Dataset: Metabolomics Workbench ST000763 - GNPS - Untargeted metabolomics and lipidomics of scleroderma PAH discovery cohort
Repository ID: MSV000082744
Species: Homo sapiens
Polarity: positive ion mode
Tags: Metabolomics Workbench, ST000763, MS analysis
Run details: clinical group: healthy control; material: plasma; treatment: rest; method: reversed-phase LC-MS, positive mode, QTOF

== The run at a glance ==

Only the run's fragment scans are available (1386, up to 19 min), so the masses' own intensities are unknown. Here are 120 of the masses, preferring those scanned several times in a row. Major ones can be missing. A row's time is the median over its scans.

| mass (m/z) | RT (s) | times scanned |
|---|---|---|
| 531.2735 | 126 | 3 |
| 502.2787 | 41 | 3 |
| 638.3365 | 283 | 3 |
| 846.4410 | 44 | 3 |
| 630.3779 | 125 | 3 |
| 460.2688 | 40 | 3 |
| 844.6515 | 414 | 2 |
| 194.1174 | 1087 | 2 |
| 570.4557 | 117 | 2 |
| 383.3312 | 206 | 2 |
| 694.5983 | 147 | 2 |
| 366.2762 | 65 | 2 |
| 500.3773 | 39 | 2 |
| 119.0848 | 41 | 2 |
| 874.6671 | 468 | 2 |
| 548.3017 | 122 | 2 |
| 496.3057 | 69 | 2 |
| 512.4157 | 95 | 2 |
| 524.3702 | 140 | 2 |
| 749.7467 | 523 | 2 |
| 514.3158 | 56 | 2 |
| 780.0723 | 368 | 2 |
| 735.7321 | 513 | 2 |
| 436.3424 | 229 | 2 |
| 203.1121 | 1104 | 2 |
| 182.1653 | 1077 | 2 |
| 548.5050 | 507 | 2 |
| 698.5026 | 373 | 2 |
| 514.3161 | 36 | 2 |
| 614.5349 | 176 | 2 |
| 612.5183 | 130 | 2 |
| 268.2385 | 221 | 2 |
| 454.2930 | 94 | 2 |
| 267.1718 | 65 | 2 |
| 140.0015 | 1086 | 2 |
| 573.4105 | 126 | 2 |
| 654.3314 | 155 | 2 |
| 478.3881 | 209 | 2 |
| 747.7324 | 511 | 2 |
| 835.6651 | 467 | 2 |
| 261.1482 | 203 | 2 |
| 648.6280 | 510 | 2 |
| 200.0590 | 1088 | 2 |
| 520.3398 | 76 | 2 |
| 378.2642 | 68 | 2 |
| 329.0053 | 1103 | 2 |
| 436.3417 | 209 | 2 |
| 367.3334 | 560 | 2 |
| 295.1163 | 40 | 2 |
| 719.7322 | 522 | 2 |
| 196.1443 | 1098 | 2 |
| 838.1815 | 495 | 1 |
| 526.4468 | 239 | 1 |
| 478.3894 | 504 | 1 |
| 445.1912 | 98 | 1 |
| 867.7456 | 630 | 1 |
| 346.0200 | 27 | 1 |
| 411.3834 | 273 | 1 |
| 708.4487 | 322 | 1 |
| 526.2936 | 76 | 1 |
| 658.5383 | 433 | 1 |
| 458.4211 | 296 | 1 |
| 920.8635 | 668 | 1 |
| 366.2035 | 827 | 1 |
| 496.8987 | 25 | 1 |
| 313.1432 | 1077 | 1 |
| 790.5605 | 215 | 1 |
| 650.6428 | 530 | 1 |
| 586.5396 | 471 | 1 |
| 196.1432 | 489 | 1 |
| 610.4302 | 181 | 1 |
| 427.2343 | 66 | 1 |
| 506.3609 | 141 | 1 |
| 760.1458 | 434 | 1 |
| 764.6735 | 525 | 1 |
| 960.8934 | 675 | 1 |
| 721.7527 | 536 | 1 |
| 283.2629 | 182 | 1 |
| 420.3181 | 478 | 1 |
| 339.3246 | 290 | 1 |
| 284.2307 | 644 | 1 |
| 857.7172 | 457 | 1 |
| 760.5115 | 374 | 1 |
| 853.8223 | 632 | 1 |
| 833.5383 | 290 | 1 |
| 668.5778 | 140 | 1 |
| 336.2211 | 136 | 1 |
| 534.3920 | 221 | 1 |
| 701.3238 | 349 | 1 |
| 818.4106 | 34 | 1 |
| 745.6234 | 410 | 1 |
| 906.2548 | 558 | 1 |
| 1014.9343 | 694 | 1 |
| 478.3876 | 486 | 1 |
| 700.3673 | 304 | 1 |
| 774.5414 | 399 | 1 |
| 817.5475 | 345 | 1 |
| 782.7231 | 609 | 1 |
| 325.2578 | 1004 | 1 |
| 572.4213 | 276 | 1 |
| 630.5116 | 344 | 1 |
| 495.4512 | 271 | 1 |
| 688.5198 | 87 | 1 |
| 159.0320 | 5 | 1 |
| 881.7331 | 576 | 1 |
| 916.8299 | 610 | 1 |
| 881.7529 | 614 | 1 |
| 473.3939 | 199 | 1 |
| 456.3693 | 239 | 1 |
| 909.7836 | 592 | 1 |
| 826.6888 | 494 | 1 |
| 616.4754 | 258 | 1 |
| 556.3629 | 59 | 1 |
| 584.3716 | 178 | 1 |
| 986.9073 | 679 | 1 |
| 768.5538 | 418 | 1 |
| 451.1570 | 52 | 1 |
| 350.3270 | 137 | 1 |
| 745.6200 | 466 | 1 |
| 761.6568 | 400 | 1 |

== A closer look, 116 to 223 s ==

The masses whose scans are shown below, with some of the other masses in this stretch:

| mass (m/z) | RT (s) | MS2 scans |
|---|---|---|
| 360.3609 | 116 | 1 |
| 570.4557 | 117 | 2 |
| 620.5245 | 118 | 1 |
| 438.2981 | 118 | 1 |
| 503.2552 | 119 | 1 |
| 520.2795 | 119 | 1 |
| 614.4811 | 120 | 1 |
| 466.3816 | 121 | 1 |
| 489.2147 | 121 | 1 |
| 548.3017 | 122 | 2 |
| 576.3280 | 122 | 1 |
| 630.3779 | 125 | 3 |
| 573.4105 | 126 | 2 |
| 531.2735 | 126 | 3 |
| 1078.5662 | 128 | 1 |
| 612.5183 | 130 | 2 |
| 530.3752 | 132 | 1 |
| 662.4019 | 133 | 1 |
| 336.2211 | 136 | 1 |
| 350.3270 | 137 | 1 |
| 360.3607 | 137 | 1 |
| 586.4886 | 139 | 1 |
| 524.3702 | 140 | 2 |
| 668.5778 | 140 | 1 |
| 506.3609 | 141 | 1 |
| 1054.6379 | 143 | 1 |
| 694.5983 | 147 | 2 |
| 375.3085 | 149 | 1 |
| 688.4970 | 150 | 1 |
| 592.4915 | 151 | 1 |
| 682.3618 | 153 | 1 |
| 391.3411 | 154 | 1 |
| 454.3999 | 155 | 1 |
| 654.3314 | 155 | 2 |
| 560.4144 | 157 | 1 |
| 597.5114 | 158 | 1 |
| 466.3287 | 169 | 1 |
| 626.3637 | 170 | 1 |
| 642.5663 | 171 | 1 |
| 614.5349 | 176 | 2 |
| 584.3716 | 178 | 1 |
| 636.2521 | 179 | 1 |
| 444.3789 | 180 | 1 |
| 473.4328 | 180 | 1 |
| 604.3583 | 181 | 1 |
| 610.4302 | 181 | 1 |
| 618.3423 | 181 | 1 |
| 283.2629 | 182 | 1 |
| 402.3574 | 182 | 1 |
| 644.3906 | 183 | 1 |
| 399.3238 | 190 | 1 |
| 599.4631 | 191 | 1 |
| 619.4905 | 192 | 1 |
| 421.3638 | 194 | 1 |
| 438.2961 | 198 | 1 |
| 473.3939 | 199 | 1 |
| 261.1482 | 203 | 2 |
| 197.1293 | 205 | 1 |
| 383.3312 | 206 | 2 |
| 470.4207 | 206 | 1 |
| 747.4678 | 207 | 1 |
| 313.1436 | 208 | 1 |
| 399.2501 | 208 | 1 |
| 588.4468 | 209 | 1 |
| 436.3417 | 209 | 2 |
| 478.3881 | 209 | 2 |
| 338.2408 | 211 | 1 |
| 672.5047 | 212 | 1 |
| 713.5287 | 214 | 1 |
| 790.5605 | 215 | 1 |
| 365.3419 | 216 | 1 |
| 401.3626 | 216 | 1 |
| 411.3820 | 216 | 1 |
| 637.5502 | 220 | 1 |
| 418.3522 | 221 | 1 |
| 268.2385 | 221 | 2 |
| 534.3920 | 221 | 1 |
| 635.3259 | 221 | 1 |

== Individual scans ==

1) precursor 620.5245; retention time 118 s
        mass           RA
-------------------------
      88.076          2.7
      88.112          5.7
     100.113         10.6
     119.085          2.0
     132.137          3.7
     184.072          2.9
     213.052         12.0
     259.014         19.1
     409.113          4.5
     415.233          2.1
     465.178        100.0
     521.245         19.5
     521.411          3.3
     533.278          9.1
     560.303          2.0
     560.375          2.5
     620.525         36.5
By mass alone: 100.113 C6H14N+, 88.112 C5H14N+. No formula scored well. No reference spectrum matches.

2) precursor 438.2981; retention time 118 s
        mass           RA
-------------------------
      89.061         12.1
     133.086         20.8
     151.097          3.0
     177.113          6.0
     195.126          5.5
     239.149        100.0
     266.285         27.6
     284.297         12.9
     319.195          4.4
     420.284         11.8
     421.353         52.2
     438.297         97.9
Tentative composition C21H45NO6P+.

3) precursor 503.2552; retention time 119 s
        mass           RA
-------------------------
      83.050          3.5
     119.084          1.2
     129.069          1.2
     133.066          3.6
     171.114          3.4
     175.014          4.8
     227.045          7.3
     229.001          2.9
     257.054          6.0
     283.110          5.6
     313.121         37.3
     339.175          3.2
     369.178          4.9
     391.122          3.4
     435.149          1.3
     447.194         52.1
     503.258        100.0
Neutral losses: C4H8 to 447.194. By mass alone: 83.050 C5H7O+. No formula scored well. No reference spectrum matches.

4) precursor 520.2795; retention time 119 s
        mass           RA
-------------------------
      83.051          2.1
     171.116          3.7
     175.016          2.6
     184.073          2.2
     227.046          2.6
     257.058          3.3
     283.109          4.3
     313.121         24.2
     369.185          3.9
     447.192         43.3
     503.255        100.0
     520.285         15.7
Neutral losses: NH3 to 503.255. Ranked ion formulas (unconfirmed): C30H38N3O5+ 0.69; C28H43NO6P+ 0.09. If C30H38N3O5+: assigned ions: 503.255 C30H35N2O5+, 447.192 C26H27N2O5+, 283.109 C16H15N2O3+. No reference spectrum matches.

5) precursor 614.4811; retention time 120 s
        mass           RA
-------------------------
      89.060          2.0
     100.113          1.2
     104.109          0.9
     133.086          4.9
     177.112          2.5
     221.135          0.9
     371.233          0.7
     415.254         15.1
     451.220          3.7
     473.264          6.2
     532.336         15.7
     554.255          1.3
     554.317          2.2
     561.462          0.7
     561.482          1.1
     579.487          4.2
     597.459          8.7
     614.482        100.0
Likely formula C31H64O10 ([M+NH4]+, ion C31H68NO10+). Confidence 0.84.
Peaks:
- 89.060 C4H9O2+
- 133.086 C6H13O3+
- 177.112 C8H17O4+
- 415.254 C18H39O10+
- 597.459 C31H65O10+ (loss of NH3)
- 614.482 precursor
Chance of each structure for C31H64O10 [M+NH4]+:
- CCCCCCCCCCCCCOCCOCCOCCOCCOCCOCCOCCOCCOCCO: 0.17
- CC(C)CCCCCCCCCCOCCOCCOCCOCCOCCOCCOCCOCCOCCO: 0.07
- CCCCCCCCCCCC(C)OCCOCCOCCOCCOCCOCCOCCOCCOCCO (in silico): 0.06
- not listed: 0.70

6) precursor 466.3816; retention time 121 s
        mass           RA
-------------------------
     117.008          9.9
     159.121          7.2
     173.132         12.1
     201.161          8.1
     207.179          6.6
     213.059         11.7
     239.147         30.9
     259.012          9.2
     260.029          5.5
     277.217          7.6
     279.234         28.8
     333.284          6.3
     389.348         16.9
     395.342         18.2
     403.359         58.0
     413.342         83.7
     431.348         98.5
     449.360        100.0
Neutral losses: H2O + NH3 to 431.348. By mass alone: 173.132 C13H17+. No formula scored well. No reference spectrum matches.

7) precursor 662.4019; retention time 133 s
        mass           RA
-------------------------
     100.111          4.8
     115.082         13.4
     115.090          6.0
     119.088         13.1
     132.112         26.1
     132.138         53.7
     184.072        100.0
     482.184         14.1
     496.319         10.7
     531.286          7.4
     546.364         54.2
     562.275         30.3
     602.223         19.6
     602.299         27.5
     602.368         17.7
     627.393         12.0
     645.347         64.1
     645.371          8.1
Tentative composition C33H61NO10P+.

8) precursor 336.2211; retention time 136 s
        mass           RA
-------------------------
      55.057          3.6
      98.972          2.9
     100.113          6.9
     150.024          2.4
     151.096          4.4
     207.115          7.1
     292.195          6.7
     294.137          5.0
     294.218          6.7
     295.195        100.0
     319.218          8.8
By mass alone: 100.113 C6H14N+. Ranked ion formulas (unconfirmed): C16H34NO4S+ 0.23. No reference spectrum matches.

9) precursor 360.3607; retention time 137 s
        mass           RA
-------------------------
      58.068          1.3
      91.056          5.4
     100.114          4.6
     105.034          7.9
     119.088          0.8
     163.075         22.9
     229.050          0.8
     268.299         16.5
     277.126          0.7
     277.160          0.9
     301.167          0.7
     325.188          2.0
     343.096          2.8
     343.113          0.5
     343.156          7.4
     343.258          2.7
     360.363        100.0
Composition C25H46N+; not identified further.

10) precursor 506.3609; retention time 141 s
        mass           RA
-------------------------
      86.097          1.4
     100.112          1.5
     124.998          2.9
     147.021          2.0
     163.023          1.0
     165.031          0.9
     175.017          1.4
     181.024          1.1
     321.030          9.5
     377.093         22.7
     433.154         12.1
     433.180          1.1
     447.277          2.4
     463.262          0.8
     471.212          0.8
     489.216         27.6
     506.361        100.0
Tentative composition C26H53NO6P+.

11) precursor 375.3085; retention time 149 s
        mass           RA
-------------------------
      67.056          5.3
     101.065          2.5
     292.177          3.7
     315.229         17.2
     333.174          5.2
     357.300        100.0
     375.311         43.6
Tentative composition C21H43O5+. A better scan would help confirm this. Confidence 0.73.
Peaks:
- 357.300 C21H41O4+ (loss of H2O)
- 375.311 precursor

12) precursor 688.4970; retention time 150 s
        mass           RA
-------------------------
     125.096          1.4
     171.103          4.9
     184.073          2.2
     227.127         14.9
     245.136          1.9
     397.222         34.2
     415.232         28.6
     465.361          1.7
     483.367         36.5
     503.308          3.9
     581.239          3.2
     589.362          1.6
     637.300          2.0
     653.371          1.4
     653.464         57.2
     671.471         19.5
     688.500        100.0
Tentative composition C37H70NO10+.
Peaks:
- 171.103 C9H15O3+
- 227.127 C12H19O4+
- 415.232 C21H35O8+
- 483.367 C28H51O6+
- 653.464 C37H65O9+ (loss of H2O + NH3)
- 671.471 C37H67O10+ (loss of NH3)
- 688.500 precursor

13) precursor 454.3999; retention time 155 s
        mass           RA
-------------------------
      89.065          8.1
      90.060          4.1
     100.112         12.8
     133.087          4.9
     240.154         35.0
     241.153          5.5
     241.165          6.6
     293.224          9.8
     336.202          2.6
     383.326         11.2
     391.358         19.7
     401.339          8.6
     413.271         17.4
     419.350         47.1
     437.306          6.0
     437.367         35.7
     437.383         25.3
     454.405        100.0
Tentative composition C24H54NO6+. What was isolated is the M+2 isotope of that ion.

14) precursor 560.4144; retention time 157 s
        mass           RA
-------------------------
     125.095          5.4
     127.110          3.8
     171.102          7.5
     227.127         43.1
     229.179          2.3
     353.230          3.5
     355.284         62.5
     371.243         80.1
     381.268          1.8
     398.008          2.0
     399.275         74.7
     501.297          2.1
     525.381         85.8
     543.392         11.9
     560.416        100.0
Tentative composition C30H58NO8+.
Peaks:
- 171.102 C9H15O3+
- 227.127 C12H19O4+
- 355.284 C21H39O4+
- 371.243 C20H35O6+
- 399.275 C22H39O6+
- 525.381 C30H53O7+ (loss of H2O + NH3)
- 543.392 C30H55O8+ (loss of NH3)
- 560.416 precursor

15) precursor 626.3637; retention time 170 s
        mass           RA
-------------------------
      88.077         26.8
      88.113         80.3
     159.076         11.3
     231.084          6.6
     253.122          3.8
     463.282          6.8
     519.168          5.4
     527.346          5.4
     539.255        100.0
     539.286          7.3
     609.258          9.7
By mass alone: 159.076 C6H11N2O3+, 88.113 C5H14N+. No formula scored well. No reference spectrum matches.

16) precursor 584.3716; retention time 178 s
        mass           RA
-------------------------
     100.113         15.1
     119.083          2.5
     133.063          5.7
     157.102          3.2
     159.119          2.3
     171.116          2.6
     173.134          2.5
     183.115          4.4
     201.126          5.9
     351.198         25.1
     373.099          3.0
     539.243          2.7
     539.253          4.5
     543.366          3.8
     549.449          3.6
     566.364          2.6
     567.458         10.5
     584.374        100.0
Neutral losses: H2O to 566.364. By mass alone: 173.134 C13H17+, 157.102 C12H13+, 100.113 C6H14N+. No formula scored well. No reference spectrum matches.

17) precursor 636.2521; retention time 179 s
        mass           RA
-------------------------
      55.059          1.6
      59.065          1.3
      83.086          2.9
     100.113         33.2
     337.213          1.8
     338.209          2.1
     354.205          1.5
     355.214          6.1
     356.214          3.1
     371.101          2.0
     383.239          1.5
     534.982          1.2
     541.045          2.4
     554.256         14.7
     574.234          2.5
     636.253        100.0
By mass alone: 100.113 C6H14N+, 83.086 C6H11+. No formula scored well. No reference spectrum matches.

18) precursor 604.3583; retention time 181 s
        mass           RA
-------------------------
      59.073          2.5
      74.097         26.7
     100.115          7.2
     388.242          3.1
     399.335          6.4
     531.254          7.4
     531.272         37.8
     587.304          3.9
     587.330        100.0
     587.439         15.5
By mass alone: 74.097 C4H12N+. Ranked ion formulas (unconfirmed): C32H50N3O8+ 0.38. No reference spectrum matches.

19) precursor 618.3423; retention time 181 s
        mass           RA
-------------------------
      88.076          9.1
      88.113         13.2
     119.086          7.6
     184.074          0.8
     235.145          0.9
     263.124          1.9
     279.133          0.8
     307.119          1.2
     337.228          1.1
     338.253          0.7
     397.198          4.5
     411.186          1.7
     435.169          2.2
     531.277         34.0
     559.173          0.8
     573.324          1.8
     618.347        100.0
By mass alone: 119.086 C9H11+, 88.076 C4H10NO+. No formula scored well. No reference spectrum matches.

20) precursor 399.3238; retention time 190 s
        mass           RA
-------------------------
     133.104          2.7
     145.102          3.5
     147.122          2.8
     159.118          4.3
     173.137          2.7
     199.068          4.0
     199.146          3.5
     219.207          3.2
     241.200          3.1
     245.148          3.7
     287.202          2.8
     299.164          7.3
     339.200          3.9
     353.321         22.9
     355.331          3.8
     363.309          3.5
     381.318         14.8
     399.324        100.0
Tentative composition C27H43O2+.

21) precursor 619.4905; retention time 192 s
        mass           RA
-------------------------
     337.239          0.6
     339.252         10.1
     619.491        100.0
Tentative composition C36H68NaO6+. A better scan would help confirm this. Confidence 0.71.
Peaks:
- 337.239 C20H33O4+
- 619.491 precursor

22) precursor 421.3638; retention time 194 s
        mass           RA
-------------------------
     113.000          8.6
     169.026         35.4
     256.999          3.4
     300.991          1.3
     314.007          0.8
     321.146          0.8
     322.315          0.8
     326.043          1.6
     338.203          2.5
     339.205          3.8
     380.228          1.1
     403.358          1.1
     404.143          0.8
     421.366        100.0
Tentative composition C25H50NaO3+. Another ion of the same compound would help confirm this.

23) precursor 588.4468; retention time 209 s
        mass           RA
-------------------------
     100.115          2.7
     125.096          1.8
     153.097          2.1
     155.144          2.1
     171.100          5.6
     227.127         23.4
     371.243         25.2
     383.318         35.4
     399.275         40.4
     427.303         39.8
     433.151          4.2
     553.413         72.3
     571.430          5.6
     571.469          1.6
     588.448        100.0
Tentative composition C32H62NO8+.
Peaks:
- 227.127 C12H19O4+
- 371.243 C20H35O6+
- 399.275 C22H39O6+
- 553.413 C32H57O7+ (loss of H2O + NH3)
- 588.448 precursor

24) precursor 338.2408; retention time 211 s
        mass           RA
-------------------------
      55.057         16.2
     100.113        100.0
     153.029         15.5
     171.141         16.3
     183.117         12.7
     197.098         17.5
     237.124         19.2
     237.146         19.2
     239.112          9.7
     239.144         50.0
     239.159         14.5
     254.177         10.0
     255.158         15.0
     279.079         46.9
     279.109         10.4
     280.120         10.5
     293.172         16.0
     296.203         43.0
By mass alone: 100.113 C6H14N+. No formula scored well. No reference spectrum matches.

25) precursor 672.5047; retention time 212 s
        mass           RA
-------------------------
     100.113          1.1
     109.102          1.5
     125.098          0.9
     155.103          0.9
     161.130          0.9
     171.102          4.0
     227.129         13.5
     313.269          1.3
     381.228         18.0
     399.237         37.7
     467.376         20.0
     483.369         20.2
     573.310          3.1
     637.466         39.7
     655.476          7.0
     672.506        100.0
Tentative composition C37H70NO9+.
Peaks:
- 171.102 C9H15O3+
- 227.129 C12H19O4+
- 399.237 C21H35O7+
- 467.376 C28H51O5+
- 483.369 C28H51O6+
- 637.466 C37H65O8+ (loss of H2O + NH3)
- 655.476 C37H67O9+ (loss of NH3)
- 672.506 precursor

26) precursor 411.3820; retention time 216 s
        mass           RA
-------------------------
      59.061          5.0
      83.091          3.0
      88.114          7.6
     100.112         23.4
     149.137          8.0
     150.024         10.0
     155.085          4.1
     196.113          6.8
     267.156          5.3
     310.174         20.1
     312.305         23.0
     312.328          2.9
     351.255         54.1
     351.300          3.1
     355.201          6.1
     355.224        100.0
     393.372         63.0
Neutral losses: H2O to 393.372. By mass alone: 100.112 C6H14N+, 59.061 C2H7N2+. No formula scored well. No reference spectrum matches.

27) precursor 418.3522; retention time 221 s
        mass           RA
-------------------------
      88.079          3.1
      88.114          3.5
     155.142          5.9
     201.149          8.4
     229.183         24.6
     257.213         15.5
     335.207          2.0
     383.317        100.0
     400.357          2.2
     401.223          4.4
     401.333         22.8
Neutral losses: H2O + NH3 to 383.317. Ranked ion formulas (unconfirmed): C23H48NO5+ 0.42. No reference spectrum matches.

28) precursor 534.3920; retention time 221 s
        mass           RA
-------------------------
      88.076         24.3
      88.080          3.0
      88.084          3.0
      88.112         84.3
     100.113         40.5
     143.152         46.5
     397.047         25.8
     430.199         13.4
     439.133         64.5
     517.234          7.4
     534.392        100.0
By mass alone: 100.113 C6H14N+, 88.112 C5H14N+, 88.076 C4H10NO+. No formula scored well. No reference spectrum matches.

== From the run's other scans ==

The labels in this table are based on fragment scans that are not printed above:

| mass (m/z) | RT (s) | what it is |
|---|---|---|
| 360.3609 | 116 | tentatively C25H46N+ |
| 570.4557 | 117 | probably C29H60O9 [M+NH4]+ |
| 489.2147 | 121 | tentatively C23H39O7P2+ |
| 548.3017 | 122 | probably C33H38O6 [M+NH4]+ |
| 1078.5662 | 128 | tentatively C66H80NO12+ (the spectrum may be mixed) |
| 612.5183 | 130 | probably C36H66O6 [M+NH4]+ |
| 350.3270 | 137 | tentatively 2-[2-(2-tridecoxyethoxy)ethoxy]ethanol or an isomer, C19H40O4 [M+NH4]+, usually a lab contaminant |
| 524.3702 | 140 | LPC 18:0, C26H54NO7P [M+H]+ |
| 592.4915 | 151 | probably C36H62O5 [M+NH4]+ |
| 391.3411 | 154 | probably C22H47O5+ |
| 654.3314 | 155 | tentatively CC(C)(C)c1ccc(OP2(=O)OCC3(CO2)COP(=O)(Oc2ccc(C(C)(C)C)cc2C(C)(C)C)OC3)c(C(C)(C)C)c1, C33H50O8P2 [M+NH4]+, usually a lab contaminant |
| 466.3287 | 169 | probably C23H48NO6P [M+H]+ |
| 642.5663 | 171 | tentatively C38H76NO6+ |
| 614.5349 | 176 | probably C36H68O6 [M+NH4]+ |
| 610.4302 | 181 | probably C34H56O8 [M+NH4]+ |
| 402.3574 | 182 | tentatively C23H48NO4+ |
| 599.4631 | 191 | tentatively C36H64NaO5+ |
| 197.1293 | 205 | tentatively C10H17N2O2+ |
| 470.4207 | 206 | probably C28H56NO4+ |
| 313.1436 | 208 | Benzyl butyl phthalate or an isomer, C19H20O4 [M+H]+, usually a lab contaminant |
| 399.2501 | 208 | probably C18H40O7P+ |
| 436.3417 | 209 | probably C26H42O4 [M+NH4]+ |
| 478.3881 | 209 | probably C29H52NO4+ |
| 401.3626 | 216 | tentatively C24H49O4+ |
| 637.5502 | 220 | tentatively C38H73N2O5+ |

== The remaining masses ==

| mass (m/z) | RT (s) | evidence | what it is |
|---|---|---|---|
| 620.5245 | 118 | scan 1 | no label |
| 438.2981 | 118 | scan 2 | tentatively C21H45NO6P+ |
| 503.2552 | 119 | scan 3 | no label |
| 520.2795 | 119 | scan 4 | no label |
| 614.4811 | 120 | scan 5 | probably C31H64O10 [M+NH4]+ |
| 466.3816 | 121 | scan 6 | no label |
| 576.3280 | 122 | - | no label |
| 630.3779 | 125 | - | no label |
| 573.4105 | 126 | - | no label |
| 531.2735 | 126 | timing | probably [M+H]+ of the molecule that gives 548.3017 (C33H38O6) |
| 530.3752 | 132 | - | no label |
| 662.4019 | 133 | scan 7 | tentatively C33H61NO10P+ |
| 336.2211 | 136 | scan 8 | no label |
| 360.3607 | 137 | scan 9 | probably C25H46N+ |
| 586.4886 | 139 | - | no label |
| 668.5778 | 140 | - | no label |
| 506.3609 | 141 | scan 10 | tentatively C26H53NO6P+ |
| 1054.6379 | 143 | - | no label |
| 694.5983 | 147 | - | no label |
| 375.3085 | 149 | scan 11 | tentatively C21H43O5+ |
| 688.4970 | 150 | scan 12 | tentatively C37H70NO10+ |
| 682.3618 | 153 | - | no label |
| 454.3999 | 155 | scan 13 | perhaps an isotope peak of C24H54NO6+ |
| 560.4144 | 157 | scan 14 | tentatively C30H58NO8+ |
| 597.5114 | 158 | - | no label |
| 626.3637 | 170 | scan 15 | no label |
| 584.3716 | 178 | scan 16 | no label |
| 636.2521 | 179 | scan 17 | no label |
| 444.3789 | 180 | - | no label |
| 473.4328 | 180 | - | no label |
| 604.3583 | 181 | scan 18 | no label |
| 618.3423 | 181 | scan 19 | no label |
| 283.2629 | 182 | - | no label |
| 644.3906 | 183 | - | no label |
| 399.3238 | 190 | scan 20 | tentatively C27H43O2+ |
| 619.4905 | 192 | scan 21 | tentatively C36H68NaO6+ |
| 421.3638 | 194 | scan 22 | tentatively C25H50NaO3+ |
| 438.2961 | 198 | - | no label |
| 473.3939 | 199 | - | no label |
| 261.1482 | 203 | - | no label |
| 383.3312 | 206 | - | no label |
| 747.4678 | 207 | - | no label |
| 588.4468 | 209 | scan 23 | tentatively C32H62NO8+ |
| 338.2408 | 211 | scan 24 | no label |
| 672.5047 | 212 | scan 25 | tentatively C37H70NO9+ |
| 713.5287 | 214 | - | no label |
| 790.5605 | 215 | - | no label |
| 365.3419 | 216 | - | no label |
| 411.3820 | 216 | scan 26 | no label |
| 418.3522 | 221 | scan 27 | no label |
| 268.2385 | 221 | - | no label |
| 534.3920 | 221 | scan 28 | no label |
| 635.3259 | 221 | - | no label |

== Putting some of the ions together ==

- At 122 s, 2 masses probably come from one molecule, C33H38O6: 548.3017 [M+NH4]+ and 531.2735 [M+H]+.